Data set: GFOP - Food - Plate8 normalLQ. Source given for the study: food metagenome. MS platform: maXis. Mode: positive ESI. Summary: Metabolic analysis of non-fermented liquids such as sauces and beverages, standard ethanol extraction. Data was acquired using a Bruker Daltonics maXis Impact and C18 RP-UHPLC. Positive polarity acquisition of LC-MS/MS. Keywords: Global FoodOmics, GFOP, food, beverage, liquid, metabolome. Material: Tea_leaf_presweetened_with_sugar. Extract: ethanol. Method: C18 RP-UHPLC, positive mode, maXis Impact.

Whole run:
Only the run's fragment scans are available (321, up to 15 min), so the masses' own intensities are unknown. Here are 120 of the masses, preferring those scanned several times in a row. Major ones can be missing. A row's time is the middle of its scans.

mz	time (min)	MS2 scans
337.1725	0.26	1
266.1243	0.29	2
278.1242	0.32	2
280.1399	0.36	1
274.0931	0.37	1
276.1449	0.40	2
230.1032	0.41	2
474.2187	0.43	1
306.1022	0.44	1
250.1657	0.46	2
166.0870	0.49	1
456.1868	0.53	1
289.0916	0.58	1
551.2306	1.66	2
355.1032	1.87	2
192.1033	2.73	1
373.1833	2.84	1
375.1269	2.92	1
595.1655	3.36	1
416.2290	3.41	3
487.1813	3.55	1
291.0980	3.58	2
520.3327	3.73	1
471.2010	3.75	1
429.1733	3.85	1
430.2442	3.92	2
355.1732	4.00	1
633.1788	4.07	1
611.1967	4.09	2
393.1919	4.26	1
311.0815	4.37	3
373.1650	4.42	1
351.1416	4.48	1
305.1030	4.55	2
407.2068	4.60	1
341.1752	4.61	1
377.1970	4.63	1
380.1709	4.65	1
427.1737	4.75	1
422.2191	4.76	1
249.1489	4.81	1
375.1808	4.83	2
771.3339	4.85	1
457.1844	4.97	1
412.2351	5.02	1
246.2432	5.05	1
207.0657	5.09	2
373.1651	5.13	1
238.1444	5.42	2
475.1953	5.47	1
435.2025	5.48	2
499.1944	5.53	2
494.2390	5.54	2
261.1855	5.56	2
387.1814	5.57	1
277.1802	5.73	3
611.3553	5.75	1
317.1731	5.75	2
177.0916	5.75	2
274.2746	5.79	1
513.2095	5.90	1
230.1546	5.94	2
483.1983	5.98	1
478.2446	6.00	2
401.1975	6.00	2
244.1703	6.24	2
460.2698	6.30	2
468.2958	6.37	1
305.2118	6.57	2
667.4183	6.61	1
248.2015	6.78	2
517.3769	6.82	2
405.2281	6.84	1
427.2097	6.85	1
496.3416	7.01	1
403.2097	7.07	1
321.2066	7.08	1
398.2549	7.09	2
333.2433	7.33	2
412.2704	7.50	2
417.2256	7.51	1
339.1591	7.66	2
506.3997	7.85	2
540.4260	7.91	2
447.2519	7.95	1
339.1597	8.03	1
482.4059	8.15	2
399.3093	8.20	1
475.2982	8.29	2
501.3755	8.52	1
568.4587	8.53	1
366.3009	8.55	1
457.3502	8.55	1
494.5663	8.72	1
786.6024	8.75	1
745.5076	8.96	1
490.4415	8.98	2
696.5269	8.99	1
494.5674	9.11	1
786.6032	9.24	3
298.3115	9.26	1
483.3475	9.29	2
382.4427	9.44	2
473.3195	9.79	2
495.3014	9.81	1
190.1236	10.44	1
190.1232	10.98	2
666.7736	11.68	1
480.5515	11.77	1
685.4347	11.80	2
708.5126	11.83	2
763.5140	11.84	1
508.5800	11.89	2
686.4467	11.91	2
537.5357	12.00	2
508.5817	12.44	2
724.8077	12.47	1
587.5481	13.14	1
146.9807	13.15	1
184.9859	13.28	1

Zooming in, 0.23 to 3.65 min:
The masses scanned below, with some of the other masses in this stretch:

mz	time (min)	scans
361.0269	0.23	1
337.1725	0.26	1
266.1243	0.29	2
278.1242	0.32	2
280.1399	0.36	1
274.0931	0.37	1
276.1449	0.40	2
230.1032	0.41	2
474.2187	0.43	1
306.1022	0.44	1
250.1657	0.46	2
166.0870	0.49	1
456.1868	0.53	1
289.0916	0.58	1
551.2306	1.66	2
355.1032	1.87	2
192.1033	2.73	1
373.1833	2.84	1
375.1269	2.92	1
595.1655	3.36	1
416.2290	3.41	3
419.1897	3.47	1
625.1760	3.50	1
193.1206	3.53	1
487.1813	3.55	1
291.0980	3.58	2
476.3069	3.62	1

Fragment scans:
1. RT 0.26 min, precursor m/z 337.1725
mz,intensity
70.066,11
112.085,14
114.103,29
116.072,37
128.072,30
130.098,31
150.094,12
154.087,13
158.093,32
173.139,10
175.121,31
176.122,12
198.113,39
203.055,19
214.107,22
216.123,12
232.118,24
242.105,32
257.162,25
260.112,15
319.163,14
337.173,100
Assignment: Likely formula C12H24N4O7 ([M+H]+, ion C12H25N4O7+).
Candidates for C12H24N4O7 [M+H]+, with the chance of each:
N2-Fructopyranosylarginine, N=C(N)NCCCC(NCC1(O)OCC(O)C(O)C1O)C(=O)O, p=17%
NC(N)=NCCCC(NC(C=O)C(O)C(O)C(O)CO)C(=O)O (in silico), p=8%
NC(N)=NCCCC(NC1C(O)OC(CO)C(O)C1O)C(=O)O, p=7%
NC(N)=NCCCC(NCC(=O)C(O)C(O)C(O)CO)C(=O)O, p=6%
not listed, p=62%

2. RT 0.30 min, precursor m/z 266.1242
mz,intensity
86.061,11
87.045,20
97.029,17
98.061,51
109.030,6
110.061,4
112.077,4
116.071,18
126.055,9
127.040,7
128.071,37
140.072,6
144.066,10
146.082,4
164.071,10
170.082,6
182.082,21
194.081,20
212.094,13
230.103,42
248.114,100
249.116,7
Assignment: Peaks explained: 248.114 C10H18NO6+, 230.103 C10H16NO5+, 98.061 C5H8NO+. Level 3: related to the [M+H]+ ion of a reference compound, O=CC(NCC(O)C(O)CO)C(O)C(O)C(O)CO, with -H2O (-18.0106 Da). Ion formula C10H20NO7+. The scaffold is a hypothesis.

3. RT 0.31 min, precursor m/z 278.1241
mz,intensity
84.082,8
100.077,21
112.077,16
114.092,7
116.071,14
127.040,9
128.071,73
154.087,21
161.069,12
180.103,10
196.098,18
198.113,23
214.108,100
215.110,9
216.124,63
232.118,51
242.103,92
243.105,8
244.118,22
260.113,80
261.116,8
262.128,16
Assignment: Likely formula C11H19NO7 ([M+H]+, ion C11H20NO7+).
Candidates for C11H19NO7 [M+H]+, with the chance of each:
O=C(CN1CCCC1C(=O)O)C(O)C(O)C(O)CO, p=25%
O=C(O)C1CCCN1CC1(O)OCC(O)C(O)C1O, p=12%
N-(1-Deoxy-1-fructosyl)proline, O=C(O)C1CCCN1CC1(O)OC(CO)C(O)C1O, p=7%
O=C(O)C1CCCN1C1C(O)OC(CO)C(O)C1O, p=5%
not listed, p=51%

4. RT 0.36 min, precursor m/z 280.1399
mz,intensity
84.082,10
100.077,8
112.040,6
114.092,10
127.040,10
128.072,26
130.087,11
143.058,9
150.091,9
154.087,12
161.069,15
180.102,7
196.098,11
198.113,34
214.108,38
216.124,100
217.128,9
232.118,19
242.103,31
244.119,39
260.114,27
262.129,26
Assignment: Likely formula C11H21NO7 ([M+H]+, ion C11H22NO7+). Class: Carboxylic acids and derivatives.
Candidates for C11H21NO7 [M+H]+, with the chance of each:
CC(C)C(NCC(=O)C(O)C(O)C(O)CO)C(=O)O, p=22%
N-(1-Deoxy-1-fructosyl)valine, CC(C)C(NCC1(O)OC(CO)C(O)C1O)C(=O)O, p=20%
N-(1-deoxy-fructopyranos-1-yl)-valine betaine, CC(C)C(NCC1(O)OCC(O)C(O)C1O)C(=O)O, p=19%
CC(C)C(NC(C=O)C(O)C(O)C(O)CO)C(=O)O, p=8%
not listed, p=31%

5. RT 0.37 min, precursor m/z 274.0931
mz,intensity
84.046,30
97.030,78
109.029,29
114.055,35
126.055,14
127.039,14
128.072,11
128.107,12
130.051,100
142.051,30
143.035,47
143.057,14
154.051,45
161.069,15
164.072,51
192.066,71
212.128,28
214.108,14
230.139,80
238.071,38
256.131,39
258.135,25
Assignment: Losses from the precursor: 2 H2O to 238.071, C5H8O4 to 142.051. Small ions: 142.051 C6H8NO3+, 130.051 C5H8NO3+, 114.055 C5H8NO2+, 97.030 C5H5O2+, 84.046 C4H6NO+.

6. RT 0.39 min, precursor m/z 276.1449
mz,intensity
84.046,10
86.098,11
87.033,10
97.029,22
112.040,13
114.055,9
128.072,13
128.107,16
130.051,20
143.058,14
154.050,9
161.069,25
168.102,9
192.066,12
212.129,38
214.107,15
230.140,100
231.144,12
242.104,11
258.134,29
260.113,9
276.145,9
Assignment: Assigned product ions: 258.134 C12H20NO5+, 230.140 C11H20NO4+, 212.129 C11H18NO3+, 130.051 C5H8NO3+, 128.107 C7H14NO+, 97.029 C5H5O2+. Composition C12H22NO6+; not identified further.

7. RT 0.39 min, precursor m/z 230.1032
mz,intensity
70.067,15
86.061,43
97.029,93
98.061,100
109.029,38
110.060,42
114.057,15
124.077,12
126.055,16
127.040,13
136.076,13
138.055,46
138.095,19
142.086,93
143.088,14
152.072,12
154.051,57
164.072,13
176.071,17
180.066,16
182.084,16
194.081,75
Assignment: Composition C10H16NO5+; not identified further.
Candidates for C10H17NO6 [M+H-H2O]+, with the chance of each:
1-[(2,3,4,5-tetrahydroxyoxan-2-yl)methyl]pyrrolidin-2-one, O=C1CCCN1CC1(O)OCC(O)C(O)C1O, p=21%
not listed, p=79%

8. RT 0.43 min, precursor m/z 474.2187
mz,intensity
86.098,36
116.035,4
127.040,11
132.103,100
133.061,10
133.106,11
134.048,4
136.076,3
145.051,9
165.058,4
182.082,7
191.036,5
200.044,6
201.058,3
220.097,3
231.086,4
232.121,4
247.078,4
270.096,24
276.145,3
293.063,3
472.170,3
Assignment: Small ions: 132.103 C6H14NO2+, 127.040 C6H7O3+, 86.098 C5H12N+.

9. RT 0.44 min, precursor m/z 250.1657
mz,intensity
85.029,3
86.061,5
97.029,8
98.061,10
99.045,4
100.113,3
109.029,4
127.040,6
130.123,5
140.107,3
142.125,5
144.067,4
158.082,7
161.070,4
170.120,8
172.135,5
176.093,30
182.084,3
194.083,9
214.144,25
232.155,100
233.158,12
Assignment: Assigned product ions: 232.155 C11H22NO4+, 176.093 C7H14NO4+. Likely formula C11H23NO5 ([M+H]+, ion C11H24NO5+).
Candidates for C11H23NO5 [M+H]+, with the chance of each:
3,4,5,6-tetrahydroxy-2-(pentylamino)hexanal, CCCCCNC(C=O)C(O)C(O)C(O)CO, p=17%
CC(C)CCNC(C=O)C(O)C(O)C(O)CO (in silico), p=6%
CC(C)CCNCC1OC(O)(CO)C(O)C1O, p=4%
not listed, p=73%

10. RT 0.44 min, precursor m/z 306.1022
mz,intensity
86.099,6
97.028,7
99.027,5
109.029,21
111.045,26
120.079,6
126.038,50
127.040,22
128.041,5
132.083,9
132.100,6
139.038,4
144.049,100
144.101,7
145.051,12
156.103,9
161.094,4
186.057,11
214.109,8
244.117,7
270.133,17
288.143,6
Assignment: Losses from the precursor: C6H10O5 to 144.049, C6H12O6 to 126.038. Small ions: 156.103 C8H14NO2+. Tentative formulas, best first: C12H20NO6S+ 0.10.

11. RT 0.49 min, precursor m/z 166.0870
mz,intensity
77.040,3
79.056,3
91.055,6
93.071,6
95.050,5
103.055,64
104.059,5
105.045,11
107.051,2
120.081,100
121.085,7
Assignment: Putatively Phenylalanine (C9H11NO2, [M+H]+): NC(Cc1ccccc1)C(=O)O

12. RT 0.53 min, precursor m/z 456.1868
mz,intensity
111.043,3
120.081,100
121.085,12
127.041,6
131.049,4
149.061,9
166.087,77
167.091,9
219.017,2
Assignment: Tentative composition C21H30NO10+.

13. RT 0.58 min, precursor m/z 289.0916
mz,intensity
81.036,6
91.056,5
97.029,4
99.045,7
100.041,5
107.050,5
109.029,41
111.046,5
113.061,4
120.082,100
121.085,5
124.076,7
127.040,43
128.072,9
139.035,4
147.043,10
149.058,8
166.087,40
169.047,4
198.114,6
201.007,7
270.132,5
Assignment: Losses from the precursor: C6H10O5 to 127.040, C6H12O6 to 109.029. Small ions: 128.072 C6H10NO2+, 99.045 C5H7O2+.

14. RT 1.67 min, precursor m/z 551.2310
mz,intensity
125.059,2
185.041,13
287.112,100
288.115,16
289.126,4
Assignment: Tentative composition C22H40NaO14+.

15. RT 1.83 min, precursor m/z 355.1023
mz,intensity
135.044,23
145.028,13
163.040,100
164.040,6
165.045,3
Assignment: Peaks explained: 163.040 C9H7O3+, 135.044 C8H7O2+. [M+H]+ of C16H18O9, probably Chlorogenic Acid, O=C(C=Cc1ccc(O)c(O)c1)OC1CC(O)(C(=O)O)CC(O)C1O.
Candidates for C16H18O9 [M+H]+, with the chance of each:
Chlorogenic Acid, O=C(C=Cc1ccc(O)c(O)c1)OC1CC(O)(C(=O)O)CC(O)C1O, p=87%
Cryptochlorogenic acid, O=C(C=Cc1ccc(O)c(O)c1)OC1C(O)CC(O)(C(=O)O)CC1O, p=4%
not listed, p=9%

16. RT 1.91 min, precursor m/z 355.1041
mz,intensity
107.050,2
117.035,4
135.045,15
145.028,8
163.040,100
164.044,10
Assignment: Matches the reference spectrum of Chlorogenic Acid. Formula C16H18O9, ion [M+H]+, structure OC1CC(O)(C(=O)O)CC(OC(=O)C=Cc2ccc(O)c(O)c2)C1O. The spectrum does not separate it from Cryptochlorogenic acid (O=C(C=Cc1ccc(O)c(O)c1)OC1C(O)CC(O)(C(=O)O)CC1O).

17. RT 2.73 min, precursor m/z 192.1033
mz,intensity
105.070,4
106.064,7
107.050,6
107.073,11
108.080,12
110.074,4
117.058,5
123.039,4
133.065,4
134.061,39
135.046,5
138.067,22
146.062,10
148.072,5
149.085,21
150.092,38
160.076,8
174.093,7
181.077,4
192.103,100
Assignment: Composition C11H14NO2+; not identified further.

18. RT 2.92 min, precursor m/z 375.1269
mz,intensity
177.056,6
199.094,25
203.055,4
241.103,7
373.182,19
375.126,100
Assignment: Losses from the precursor: C6H8O6 to 199.094. Likely formula C14H24O10 ([M+Na]+, ion C14H24NaO10+).

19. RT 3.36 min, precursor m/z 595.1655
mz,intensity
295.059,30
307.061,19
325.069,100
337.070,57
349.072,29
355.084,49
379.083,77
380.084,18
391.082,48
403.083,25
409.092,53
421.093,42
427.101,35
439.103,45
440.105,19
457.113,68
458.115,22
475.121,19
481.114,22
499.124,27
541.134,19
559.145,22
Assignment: Losses from the precursor: 2 H2O to 559.145, 3 H2O to 541.134. Composition C27H31O15+; not identified further. This scan alone may not settle the call.

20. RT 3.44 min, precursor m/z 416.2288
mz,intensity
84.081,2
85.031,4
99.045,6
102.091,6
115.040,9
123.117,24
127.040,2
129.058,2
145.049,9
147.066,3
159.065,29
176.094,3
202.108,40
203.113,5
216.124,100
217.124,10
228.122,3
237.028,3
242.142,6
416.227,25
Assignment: Peaks explained: 216.124 C10H18NO4+, 202.108 C9H16NO4+. Likely formula C20H33NO8 ([M+H]+, ion C20H34NO8+).
Candidates for C20H33NO8 [M+H]+, with the chance of each:
COC(=O)CCC(=O)OCCN1C(C)(C)CC(OC(=O)CCC(=O)O)CC1(C)C (in silico), p=17%
not listed, p=83%

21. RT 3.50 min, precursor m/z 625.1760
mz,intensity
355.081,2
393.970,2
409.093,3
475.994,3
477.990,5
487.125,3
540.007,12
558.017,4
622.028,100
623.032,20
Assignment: Composition C28H33O16+; not identified further. Some main peaks are unassigned, so the spectrum may be mixed.

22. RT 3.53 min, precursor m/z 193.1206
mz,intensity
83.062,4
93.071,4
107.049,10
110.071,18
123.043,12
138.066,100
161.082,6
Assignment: Small ions: 138.066 C6H8N3O+, 110.071 C5H8N3+.

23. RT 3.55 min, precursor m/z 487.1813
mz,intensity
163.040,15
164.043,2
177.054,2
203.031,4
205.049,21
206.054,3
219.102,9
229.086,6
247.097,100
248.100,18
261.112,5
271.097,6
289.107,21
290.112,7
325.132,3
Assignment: Fragment formulas: 289.107 C16H17O5+, 247.097 C14H15O4+. Likely formula C22H30O12 ([M+H]+, ion C22H31O12+).
Candidates for C22H30O12 [M+H]+, with the chance of each:
CC(C)(O)CC(O)Oc1c(CCC(=O)O)c(OC2OC(CO)C(O)C(O)C2O)cc2occc12, p=12%
CC(C)(O)C(O)COc1c(OC2OC(CO)C(O)C(O)C2O)c(CCC(=O)O)cc2ccoc12 (in silico), p=6%
not listed, p=82%

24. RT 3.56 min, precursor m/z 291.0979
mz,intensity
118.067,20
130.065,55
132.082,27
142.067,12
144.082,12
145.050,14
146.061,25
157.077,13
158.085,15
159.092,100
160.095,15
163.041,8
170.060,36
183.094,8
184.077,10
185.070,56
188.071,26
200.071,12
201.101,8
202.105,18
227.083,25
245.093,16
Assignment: Losses from the precursor: CH2O2 to 245.093, CH2O2 + H2O to 227.083. [M+H]+ of C14H14N2O5; best candidate, uncertain: Malonyltryptophan, O=C(O)CC(=O)NC(Cc1c[nH]c2ccccc12)C(=O)O.
Candidates for C14H14N2O5 [M+H]+, with the chance of each:
Malonyltryptophan, O=C(O)CC(=O)NC(Cc1c[nH]c2ccccc12)C(=O)O, p=65%
not listed, p=35%

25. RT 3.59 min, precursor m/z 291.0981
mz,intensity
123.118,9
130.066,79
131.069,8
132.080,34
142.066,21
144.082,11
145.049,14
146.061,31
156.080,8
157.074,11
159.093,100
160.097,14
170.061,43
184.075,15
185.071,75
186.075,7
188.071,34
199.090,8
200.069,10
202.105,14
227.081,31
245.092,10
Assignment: Losses from the precursor: CH2O2 + H2O to 227.081. Assigned product ions: 185.071 C11H9N2O+, 170.061 C11H8NO+, 159.093 C10H11N2+, 130.066 C9H8N+. [M+H]+ of C14H14N2O5; best candidate, uncertain: Malonyltryptophan, O=C(O)CC(=O)NC(Cc1c[nH]c2ccccc12)C(=O)O.
Candidates for C14H14N2O5 [M+H]+, with the chance of each:
Malonyltryptophan, O=C(O)CC(=O)NC(Cc1c[nH]c2ccccc12)C(=O)O, p=66%
not listed, p=34%

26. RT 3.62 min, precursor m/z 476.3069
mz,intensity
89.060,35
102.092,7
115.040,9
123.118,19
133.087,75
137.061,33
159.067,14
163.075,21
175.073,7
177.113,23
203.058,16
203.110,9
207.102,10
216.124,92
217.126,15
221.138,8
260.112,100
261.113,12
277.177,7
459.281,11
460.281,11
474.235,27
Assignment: Losses from the precursor: NH3 to 459.281. Assigned product ions: 216.124 C10H18NO4+, 133.087 C6H13O3+, 89.060 C4H9O2+. Composition C20H46NO11+; not identified further. Class: Organooxygen compounds.

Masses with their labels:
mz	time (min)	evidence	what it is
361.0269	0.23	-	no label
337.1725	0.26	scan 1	probably C12H24N4O7 [M+H]+
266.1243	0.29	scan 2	C10H20NO7+
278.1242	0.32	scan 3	probably C11H19NO7 [M+H]+
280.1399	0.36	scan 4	probably C11H21NO7 [M+H]+
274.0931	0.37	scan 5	no label
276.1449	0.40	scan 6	C12H22NO6+
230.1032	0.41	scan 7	C10H16NO5+
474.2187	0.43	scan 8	no label
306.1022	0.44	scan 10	no label
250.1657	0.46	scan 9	probably C11H23NO5 [M+H]+
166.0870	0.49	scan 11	putatively Phenylalanine, C9H11NO2 [M+H]+
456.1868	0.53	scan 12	tentatively C21H30NO10+
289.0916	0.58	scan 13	no label
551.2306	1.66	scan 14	tentatively C22H40NaO14+
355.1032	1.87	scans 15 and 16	likely Chlorogenic Acid, C16H18O9 [M+H]+
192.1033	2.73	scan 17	C11H14NO2+
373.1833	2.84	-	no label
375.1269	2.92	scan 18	probably C14H24O10 [M+Na]+
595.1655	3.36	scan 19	probably C27H31O15+
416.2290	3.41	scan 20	probably C20H33NO8 [M+H]+
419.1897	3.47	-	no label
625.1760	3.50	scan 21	probably C28H33O16+ (the spectrum may be mixed)
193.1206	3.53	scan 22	no label
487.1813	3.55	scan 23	probably C22H30O12 [M+H]+
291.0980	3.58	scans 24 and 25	tentatively Malonyltryptophan, C14H14N2O5 [M+H]+
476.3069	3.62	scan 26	C20H46NO11+